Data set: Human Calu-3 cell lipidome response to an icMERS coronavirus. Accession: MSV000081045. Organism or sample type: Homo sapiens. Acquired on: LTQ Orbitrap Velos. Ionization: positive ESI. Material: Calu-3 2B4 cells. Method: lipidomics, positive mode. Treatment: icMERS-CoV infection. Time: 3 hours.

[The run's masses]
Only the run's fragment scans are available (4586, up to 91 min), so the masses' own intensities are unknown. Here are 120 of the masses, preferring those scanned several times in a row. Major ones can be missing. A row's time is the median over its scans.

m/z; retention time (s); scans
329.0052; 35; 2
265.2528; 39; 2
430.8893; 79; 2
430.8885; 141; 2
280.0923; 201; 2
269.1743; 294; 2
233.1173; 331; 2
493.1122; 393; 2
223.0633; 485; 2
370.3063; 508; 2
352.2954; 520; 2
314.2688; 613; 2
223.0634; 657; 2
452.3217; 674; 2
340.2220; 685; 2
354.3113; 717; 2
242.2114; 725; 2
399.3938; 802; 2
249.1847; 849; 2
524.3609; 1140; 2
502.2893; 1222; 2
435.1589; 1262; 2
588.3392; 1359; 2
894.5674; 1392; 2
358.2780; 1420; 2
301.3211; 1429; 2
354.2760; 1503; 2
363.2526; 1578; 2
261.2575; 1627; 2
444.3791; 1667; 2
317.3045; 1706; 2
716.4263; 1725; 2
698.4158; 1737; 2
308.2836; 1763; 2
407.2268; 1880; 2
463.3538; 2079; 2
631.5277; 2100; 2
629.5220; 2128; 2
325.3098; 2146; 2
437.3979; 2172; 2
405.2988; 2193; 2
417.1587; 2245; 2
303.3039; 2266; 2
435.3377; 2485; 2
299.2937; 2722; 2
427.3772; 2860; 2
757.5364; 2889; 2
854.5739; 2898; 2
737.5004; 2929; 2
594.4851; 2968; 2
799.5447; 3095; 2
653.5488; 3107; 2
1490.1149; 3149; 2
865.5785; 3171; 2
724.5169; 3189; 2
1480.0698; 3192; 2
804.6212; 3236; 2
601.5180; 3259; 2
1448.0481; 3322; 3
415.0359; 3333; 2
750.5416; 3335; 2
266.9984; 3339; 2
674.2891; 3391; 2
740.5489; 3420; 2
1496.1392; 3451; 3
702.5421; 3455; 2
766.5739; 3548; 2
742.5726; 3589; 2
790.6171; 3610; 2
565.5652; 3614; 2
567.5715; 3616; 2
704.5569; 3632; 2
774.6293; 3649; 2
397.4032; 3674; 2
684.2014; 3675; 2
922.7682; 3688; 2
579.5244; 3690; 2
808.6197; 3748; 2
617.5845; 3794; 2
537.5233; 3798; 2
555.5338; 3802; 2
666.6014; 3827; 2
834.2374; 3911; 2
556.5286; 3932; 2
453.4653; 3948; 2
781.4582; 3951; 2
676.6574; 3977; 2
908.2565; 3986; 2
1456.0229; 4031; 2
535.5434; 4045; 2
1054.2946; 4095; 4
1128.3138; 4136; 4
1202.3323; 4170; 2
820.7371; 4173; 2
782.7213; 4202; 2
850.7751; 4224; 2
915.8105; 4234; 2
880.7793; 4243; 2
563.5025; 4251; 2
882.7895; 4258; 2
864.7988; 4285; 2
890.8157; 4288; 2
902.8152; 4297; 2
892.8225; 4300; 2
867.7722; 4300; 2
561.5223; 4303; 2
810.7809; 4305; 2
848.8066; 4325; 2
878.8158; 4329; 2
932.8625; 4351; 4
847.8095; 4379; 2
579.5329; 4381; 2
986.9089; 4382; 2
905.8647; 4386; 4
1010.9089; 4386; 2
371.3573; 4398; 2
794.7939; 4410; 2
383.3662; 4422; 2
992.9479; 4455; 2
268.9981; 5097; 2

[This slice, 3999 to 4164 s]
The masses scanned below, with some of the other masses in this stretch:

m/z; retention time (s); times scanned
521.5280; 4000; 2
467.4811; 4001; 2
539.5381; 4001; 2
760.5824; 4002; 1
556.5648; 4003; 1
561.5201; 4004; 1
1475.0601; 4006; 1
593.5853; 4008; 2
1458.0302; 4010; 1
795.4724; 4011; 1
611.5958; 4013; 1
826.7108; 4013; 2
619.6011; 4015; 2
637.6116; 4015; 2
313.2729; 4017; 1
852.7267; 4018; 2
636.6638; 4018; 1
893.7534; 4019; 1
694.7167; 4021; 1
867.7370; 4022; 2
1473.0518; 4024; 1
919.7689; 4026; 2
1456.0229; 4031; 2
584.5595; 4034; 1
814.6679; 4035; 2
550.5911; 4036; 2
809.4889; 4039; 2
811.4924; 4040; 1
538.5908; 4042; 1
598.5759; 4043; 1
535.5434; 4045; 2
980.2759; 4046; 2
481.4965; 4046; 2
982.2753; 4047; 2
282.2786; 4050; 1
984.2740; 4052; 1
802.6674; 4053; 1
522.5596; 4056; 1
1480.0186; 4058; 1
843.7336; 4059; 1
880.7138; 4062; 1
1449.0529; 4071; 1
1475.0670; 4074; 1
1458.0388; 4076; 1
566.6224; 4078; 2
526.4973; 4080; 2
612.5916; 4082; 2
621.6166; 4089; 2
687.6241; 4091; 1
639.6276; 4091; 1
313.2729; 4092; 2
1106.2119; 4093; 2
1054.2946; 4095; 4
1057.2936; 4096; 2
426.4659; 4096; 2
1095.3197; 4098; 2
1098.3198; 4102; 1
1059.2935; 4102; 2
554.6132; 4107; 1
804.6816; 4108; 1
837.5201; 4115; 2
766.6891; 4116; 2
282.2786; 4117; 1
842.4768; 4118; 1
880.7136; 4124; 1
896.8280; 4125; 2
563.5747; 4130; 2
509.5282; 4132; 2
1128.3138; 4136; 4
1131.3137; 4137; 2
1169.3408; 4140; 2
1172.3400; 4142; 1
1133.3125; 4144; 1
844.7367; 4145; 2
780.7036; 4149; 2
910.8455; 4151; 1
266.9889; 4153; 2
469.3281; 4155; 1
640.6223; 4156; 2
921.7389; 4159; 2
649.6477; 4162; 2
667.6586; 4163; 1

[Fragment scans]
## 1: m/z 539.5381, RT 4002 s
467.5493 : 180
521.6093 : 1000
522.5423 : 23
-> Tentative composition C35H71O3+. This ion alone may not settle the call. Some main peaks are unassigned, so the spectrum may be mixed.

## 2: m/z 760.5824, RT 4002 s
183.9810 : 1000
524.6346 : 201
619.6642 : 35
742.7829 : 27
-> Tentative composition C42H83NO8P+. A better scan would help confirm this.

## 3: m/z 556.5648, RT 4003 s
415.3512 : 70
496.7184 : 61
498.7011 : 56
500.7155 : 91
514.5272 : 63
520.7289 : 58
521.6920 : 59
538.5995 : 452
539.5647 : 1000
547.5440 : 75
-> Tentative composition C35H74NO3+.

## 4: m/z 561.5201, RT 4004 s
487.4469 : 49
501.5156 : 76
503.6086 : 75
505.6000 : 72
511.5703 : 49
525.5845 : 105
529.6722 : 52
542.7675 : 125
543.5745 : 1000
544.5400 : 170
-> Likely inorganic or metal-containing ion.

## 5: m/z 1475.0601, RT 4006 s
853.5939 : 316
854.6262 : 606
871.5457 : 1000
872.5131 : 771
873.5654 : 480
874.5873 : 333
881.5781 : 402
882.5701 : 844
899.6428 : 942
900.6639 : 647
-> Tentative composition C81H152NO17P2+. The selected precursor is its M+2 isotope peak.

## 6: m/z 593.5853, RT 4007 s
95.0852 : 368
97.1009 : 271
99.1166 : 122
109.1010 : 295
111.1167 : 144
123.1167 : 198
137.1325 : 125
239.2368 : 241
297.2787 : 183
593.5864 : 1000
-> Tentative composition C39H77O3+. A better scan would help confirm this.
Peak assignments:
95.0852 C7H11+
97.1009 C7H13+
99.1166 C7H15+
109.1010 C8H13+
111.1167 C8H15+
123.1167 C9H15+
137.1325 C10H17+
239.2368 C16H31O+
297.2787 C19H37O2+
593.5864 precursor

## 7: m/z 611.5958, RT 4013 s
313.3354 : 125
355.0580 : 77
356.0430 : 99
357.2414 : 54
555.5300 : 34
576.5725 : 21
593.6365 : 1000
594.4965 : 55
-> Tentative composition C39H79O4+. A better scan would help confirm this. Some main peaks are unassigned, so the spectrum may be mixed.

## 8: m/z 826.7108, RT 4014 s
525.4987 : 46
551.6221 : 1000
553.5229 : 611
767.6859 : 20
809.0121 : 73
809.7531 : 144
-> The ion is C49H96NO8+. A better scan would help confirm this.

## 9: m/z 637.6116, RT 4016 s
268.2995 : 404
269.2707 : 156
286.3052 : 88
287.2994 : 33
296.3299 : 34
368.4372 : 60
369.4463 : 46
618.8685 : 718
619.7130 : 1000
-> Likely inorganic or metal-containing ion. A better scan would help confirm this.

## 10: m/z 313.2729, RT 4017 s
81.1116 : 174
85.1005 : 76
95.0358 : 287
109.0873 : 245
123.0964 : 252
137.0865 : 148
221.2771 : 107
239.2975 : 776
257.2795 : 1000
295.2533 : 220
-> Tentative composition C19H37O3+. A better scan would help confirm this. Some main peaks are unassigned, so the spectrum may be mixed.

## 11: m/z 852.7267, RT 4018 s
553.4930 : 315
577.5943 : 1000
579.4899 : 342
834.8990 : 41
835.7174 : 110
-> The ion is C51H98NO8+. A better scan would help confirm this.

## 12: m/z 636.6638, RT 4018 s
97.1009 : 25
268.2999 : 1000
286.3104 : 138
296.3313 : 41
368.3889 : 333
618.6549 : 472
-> Tentatively N-[(2S,3R)-3-hydroxyoctadecan-2-yl]tetracosanamide, CCCCCCCCCCCCCCCCCCCCCCCC(=O)NC(C)C(O)CCCCCCCCCCCCCCC or a related isomer (C42H85NO2, [M+H]+).
Peak assignments:
268.2999 C18H38N+
286.3104 C18H40NO+
296.3313 C20H42N+
368.3889 C24H50NO+
618.6549 C42H84NO+ (loss of H2O)

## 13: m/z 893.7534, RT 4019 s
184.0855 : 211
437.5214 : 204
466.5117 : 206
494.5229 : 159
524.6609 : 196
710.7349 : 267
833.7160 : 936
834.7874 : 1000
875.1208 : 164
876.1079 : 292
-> The ion is C53H101N2O8+. This ion alone may not settle the call.

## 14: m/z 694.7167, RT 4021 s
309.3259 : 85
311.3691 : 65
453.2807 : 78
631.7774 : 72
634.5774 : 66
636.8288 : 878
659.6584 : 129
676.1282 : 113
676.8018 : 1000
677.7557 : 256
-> Likely inorganic or metal-containing ion.

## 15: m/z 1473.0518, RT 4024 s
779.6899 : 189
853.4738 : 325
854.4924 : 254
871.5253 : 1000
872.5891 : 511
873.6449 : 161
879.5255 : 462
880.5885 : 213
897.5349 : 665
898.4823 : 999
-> Tentative composition C81H152NO17P2+. Some main peaks are unassigned, so the spectrum may be mixed.

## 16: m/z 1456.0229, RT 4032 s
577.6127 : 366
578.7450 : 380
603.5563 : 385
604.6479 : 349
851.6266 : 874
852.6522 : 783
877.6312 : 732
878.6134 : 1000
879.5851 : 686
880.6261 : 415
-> Tentative composition C81H149O17P2+. This ion alone may not settle the call. Some main peaks are unassigned, so the spectrum may be mixed.

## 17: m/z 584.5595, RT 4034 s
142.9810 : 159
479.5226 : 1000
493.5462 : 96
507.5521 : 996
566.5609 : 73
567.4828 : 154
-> Tentative composition C36H74NO4+.

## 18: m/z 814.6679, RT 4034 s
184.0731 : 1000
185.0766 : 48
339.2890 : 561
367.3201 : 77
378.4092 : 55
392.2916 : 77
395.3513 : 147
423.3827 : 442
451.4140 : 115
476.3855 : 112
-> The ion is C47H93NO7P+.
Peak assignments:
184.0731 C5H15NO4P+
339.2890 C21H39O3+
367.3201 C23H43O3+
378.4092 C26H52N+
392.2916 C20H43NO4P+
395.3513 C25H47O3+
423.3827 C27H51O3+
451.4140 C29H55O3+
476.3855 C26H55NO4P+

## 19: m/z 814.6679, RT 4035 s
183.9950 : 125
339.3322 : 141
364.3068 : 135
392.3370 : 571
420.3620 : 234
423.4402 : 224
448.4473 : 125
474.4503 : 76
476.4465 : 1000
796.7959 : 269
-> The ion is C47H93NO7P+. A better scan would help confirm this.

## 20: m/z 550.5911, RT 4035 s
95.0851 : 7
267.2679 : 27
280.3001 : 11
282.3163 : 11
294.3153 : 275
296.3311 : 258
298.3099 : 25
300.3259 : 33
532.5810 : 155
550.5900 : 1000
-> The ion is C37H76NO+.
Peak assignments:
267.2679 C18H35O+
282.3163 C19H40N+
294.3153 C20H40N+
296.3311 C20H42N+
298.3099 C19H40NO+
300.3259 C19H42NO+
532.5810 C37H74N+ (loss of H2O)
550.5900 precursor

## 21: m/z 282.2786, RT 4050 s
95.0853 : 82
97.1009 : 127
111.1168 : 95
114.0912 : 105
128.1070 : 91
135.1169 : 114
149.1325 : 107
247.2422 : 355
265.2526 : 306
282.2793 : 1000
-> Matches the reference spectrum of FA 18:1 amide: C18H35NO, ion [M+H]+. Double-bond position and branching are not determined.
Peak assignments:
95.0853 C7H11+ (loss of C11H25NO)
97.1009 C7H13+ (loss of C11H23NO)
111.1168 C8H15+ (loss of C10H21NO)
114.0912 C6H12NO+ (loss of C12H24)
128.1070 C7H14NO+ (loss of C11H22)
135.1169 C10H15+
149.1325 C11H17+
247.2422 C18H31+ (loss of H2O + NH3)
265.2526 C18H33O+ (loss of NH3)
282.2793 precursor

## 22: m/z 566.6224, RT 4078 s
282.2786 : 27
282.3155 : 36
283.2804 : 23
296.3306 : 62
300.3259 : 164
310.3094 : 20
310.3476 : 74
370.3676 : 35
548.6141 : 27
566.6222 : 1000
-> Tentative composition C38H80NO+.
Peak assignments:
282.3155 C19H40N+
296.3306 C20H42N+
300.3259 C19H42NO+
310.3476 C21H44N+
548.6141 C38H78N+ (loss of H2O)
566.6222 precursor
Possible structures for C38H79NO [M+H]+ (probability):
CCCCCCCCCCCCCCCCCCC[NH+]([O-])CCCCCCCCCCCCCCCCCCC (in silico) (0.10)
none of these (0.90)

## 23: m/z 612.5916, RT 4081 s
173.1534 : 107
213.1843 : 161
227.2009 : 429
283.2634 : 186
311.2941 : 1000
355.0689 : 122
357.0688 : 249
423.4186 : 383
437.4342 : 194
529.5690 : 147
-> Likely formula C38H74O4 ([M+NH4]+, ion C38H78NO4+). Class: Fatty Acyls.
Peak assignments:
173.1534 C10H21O2+
213.1843 C13H25O2+
227.2009 C14H27O2+
283.2634 C18H35O2+
311.2941 C20H39O2+
423.4186 C28H55O2+ (loss of C10H23NO2)
437.4342 C29H57O2+ (loss of C9H21NO2)

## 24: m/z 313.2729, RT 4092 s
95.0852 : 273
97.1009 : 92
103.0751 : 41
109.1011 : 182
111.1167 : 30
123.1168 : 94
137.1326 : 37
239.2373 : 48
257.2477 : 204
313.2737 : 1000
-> The ion is C19H37O3+.
Peak assignments:
95.0852 C7H11+
97.1009 C7H13+
103.0751 C5H11O2+
109.1011 C8H13+
111.1167 C8H15+
123.1168 C9H15+ (loss of C10H22O3)
137.1326 C10H17+ (loss of C9H20O3)
239.2373 C16H31O+ (loss of C3H6O2)
257.2477 C16H33O2+ (loss of C3H4O)
313.2737 precursor

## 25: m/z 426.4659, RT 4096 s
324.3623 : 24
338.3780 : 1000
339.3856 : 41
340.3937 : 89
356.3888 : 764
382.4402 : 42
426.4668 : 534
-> The ion is C28H60NO+.
Peak assignments:
338.3780 C23H48N+ (loss of C5H12O)
340.3937 C23H50N+ (loss of C5H10O)
356.3888 C23H50NO+ (loss of C5H10)
382.4402 C26H56N+ (loss of C2H4O)
426.4668 precursor

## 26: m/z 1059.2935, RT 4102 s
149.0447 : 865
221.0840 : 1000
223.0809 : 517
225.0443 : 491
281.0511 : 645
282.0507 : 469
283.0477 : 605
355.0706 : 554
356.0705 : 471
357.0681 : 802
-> Fragments with one fitting formula: 149.0447 C5H9O5+. Formula: undetermined. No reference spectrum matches.

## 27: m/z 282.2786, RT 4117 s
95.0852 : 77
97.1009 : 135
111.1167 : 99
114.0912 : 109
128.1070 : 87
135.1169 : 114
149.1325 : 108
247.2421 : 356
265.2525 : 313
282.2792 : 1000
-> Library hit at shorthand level: FA 18:1 amide | C18H35NO | [M+H]+. Double-bond position and branching are not determined.
Peak assignments:
95.0852 C7H11+ (loss of C11H25NO)
97.1009 C7H13+ (loss of C11H23NO)
111.1167 C8H15+ (loss of C10H21NO)
114.0912 C6H12NO+ (loss of C12H24)
128.1070 C7H14NO+ (loss of C11H22)
135.1169 C10H15+
149.1325 C11H17+
247.2421 C18H31+ (loss of H2O + NH3)
265.2525 C18H33O+ (loss of NH3)
282.2792 precursor

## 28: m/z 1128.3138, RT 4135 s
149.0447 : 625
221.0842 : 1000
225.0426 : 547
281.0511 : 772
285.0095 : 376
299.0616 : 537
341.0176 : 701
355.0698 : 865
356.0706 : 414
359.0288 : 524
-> Fragments with one fitting formula: 149.0447 C5H9O5+. Formula: undetermined. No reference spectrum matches.

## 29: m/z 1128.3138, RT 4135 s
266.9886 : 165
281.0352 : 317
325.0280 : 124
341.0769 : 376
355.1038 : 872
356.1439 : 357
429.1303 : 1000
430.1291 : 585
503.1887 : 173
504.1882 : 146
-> Likely siloxane background ion. A better scan would help confirm this.

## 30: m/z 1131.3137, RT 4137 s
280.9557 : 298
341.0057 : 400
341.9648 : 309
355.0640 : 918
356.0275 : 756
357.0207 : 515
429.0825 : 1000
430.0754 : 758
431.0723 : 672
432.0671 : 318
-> Likely siloxane background ion. A better scan would help confirm this.

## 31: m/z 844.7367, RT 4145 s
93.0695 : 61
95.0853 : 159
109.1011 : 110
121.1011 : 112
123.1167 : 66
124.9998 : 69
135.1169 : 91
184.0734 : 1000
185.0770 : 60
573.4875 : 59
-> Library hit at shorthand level: TG 50:4 | C53H94O6 | [M+NH4]+.
Peak assignments:
93.0695 C7H9+
95.0853 C7H11+
109.1011 C8H13+
121.1011 C9H13+
123.1167 C9H15+
135.1169 C10H15+
573.4875 C37H65O4+

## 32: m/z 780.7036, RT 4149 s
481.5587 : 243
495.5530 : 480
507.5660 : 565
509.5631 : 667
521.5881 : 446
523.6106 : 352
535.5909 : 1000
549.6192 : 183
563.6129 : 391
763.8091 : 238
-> The ion is C48H94NO6+. A better scan would help confirm this.

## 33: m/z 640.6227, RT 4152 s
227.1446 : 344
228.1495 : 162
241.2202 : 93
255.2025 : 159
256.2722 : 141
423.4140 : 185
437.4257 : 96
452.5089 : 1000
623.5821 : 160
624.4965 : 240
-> Tentative composition C40H82NO4+. Some main peaks are unassigned, so the spectrum may be mixed.

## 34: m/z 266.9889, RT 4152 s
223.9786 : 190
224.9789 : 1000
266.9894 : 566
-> Likely inorganic or metal-containing ion.

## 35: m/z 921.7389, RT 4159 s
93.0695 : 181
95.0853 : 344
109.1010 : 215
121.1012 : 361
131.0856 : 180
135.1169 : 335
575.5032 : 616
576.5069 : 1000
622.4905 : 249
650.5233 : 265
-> Fragments with one fitting formula: 135.1169 C10H15+, 131.0856 C10H11+, 121.1012 C9H13+, 109.1010 C8H13+, 95.0853 C7H11+, 93.0695 C7H9+. Formula: undetermined. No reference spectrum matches.

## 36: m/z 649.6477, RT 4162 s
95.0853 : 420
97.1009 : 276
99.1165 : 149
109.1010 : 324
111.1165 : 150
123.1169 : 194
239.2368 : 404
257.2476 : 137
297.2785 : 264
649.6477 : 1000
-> Tentative composition C43H85O3+. This ion alone may not settle the call.
Peak assignments:
95.0853 C7H11+
97.1009 C7H13+
99.1165 C7H15+
109.1010 C8H13+
111.1165 C8H15+
123.1169 C9H15+
239.2368 C16H31O+
257.2476 C16H33O2+
297.2785 C19H37O2+
649.6477 precursor

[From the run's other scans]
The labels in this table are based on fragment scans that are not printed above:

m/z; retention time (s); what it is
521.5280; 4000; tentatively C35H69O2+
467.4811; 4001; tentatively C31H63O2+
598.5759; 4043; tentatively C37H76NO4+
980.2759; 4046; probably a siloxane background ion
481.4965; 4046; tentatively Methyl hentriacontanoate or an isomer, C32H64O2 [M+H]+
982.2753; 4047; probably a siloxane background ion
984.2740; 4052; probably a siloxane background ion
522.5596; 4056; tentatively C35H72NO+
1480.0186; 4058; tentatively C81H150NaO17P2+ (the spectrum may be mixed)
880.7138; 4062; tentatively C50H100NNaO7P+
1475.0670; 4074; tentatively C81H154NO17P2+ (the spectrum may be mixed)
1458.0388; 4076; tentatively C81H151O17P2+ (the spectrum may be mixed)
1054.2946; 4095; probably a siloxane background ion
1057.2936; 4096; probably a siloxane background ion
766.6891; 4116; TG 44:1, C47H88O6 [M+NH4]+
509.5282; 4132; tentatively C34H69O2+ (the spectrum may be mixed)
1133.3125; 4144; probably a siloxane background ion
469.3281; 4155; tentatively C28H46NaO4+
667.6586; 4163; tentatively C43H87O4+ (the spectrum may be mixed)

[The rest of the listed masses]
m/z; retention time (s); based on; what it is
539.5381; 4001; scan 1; tentatively C35H71O3+ (the spectrum may be mixed)
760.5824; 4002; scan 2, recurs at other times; tentatively C42H83NO8P+ (perhaps background, or a peak's tail)
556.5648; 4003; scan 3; tentatively C35H74NO3+
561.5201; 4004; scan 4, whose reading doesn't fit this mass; unlabelled
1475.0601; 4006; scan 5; perhaps an isotope peak of C81H152NO17P2+
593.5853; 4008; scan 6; tentatively C39H77O3+
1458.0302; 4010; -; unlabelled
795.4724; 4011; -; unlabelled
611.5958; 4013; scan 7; tentatively C39H79O4+ (the spectrum may be mixed)
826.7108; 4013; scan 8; probably C49H96NO8+
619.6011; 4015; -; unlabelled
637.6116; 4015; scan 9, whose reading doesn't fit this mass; unlabelled
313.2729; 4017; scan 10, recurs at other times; tentatively C19H37O3+ (the spectrum may be mixed) (perhaps background, or a peak's tail)
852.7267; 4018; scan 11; probably C51H98NO8+
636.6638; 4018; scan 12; tentatively N-[(2S,3R)-3-hydroxyoctadecan-2-yl]tetracosanamide or an isomer, C42H85NO2 [M+H]+
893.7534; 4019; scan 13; probably C53H101N2O8+
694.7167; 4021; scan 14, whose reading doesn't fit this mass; unlabelled
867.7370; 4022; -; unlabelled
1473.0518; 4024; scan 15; tentatively C81H152NO17P2+ (the spectrum may be mixed)
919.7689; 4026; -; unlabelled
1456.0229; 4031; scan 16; tentatively C81H149O17P2+ (the spectrum may be mixed)
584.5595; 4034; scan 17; tentatively C36H74NO4+
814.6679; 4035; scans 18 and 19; C47H93NO7P+
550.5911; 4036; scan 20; C37H76NO+
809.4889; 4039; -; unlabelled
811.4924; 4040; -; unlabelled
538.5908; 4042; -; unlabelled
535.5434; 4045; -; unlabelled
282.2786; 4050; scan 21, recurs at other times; putatively FA 18:1 amide, C18H35NO [M+H]+, usually a lab contaminant (perhaps background, or a peak's tail)
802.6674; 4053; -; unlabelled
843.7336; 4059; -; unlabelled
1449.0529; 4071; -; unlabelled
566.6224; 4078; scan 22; tentatively C38H80NO+
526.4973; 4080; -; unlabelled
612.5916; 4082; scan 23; probably C38H74O4 [M+NH4]+
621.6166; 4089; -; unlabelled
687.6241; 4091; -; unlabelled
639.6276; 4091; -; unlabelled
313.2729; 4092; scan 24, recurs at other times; C19H37O3+ (perhaps background, or a peak's tail)
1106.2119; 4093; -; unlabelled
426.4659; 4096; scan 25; C28H60NO+
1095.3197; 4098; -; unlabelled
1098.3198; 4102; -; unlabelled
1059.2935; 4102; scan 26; unlabelled
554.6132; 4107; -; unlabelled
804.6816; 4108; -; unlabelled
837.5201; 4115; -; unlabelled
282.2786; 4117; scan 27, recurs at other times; putatively FA 18:1 amide, C18H35NO [M+H]+, usually a lab contaminant (perhaps background, or a peak's tail)
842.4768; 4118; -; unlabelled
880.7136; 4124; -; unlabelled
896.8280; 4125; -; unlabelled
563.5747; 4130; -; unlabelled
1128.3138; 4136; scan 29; probably a siloxane background ion
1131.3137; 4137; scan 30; probably a siloxane background ion
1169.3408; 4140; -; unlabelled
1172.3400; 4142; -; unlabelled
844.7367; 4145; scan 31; putatively TG 50:4, C53H94O6 [M+NH4]+
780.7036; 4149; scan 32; probably C48H94NO6+
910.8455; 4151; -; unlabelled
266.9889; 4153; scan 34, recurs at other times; probably an inorganic or metal-containing ion (perhaps background, or a peak's tail)
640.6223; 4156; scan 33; tentatively C40H82NO4+ (the spectrum may be mixed)
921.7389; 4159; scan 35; unlabelled
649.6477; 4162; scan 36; tentatively C43H85O3+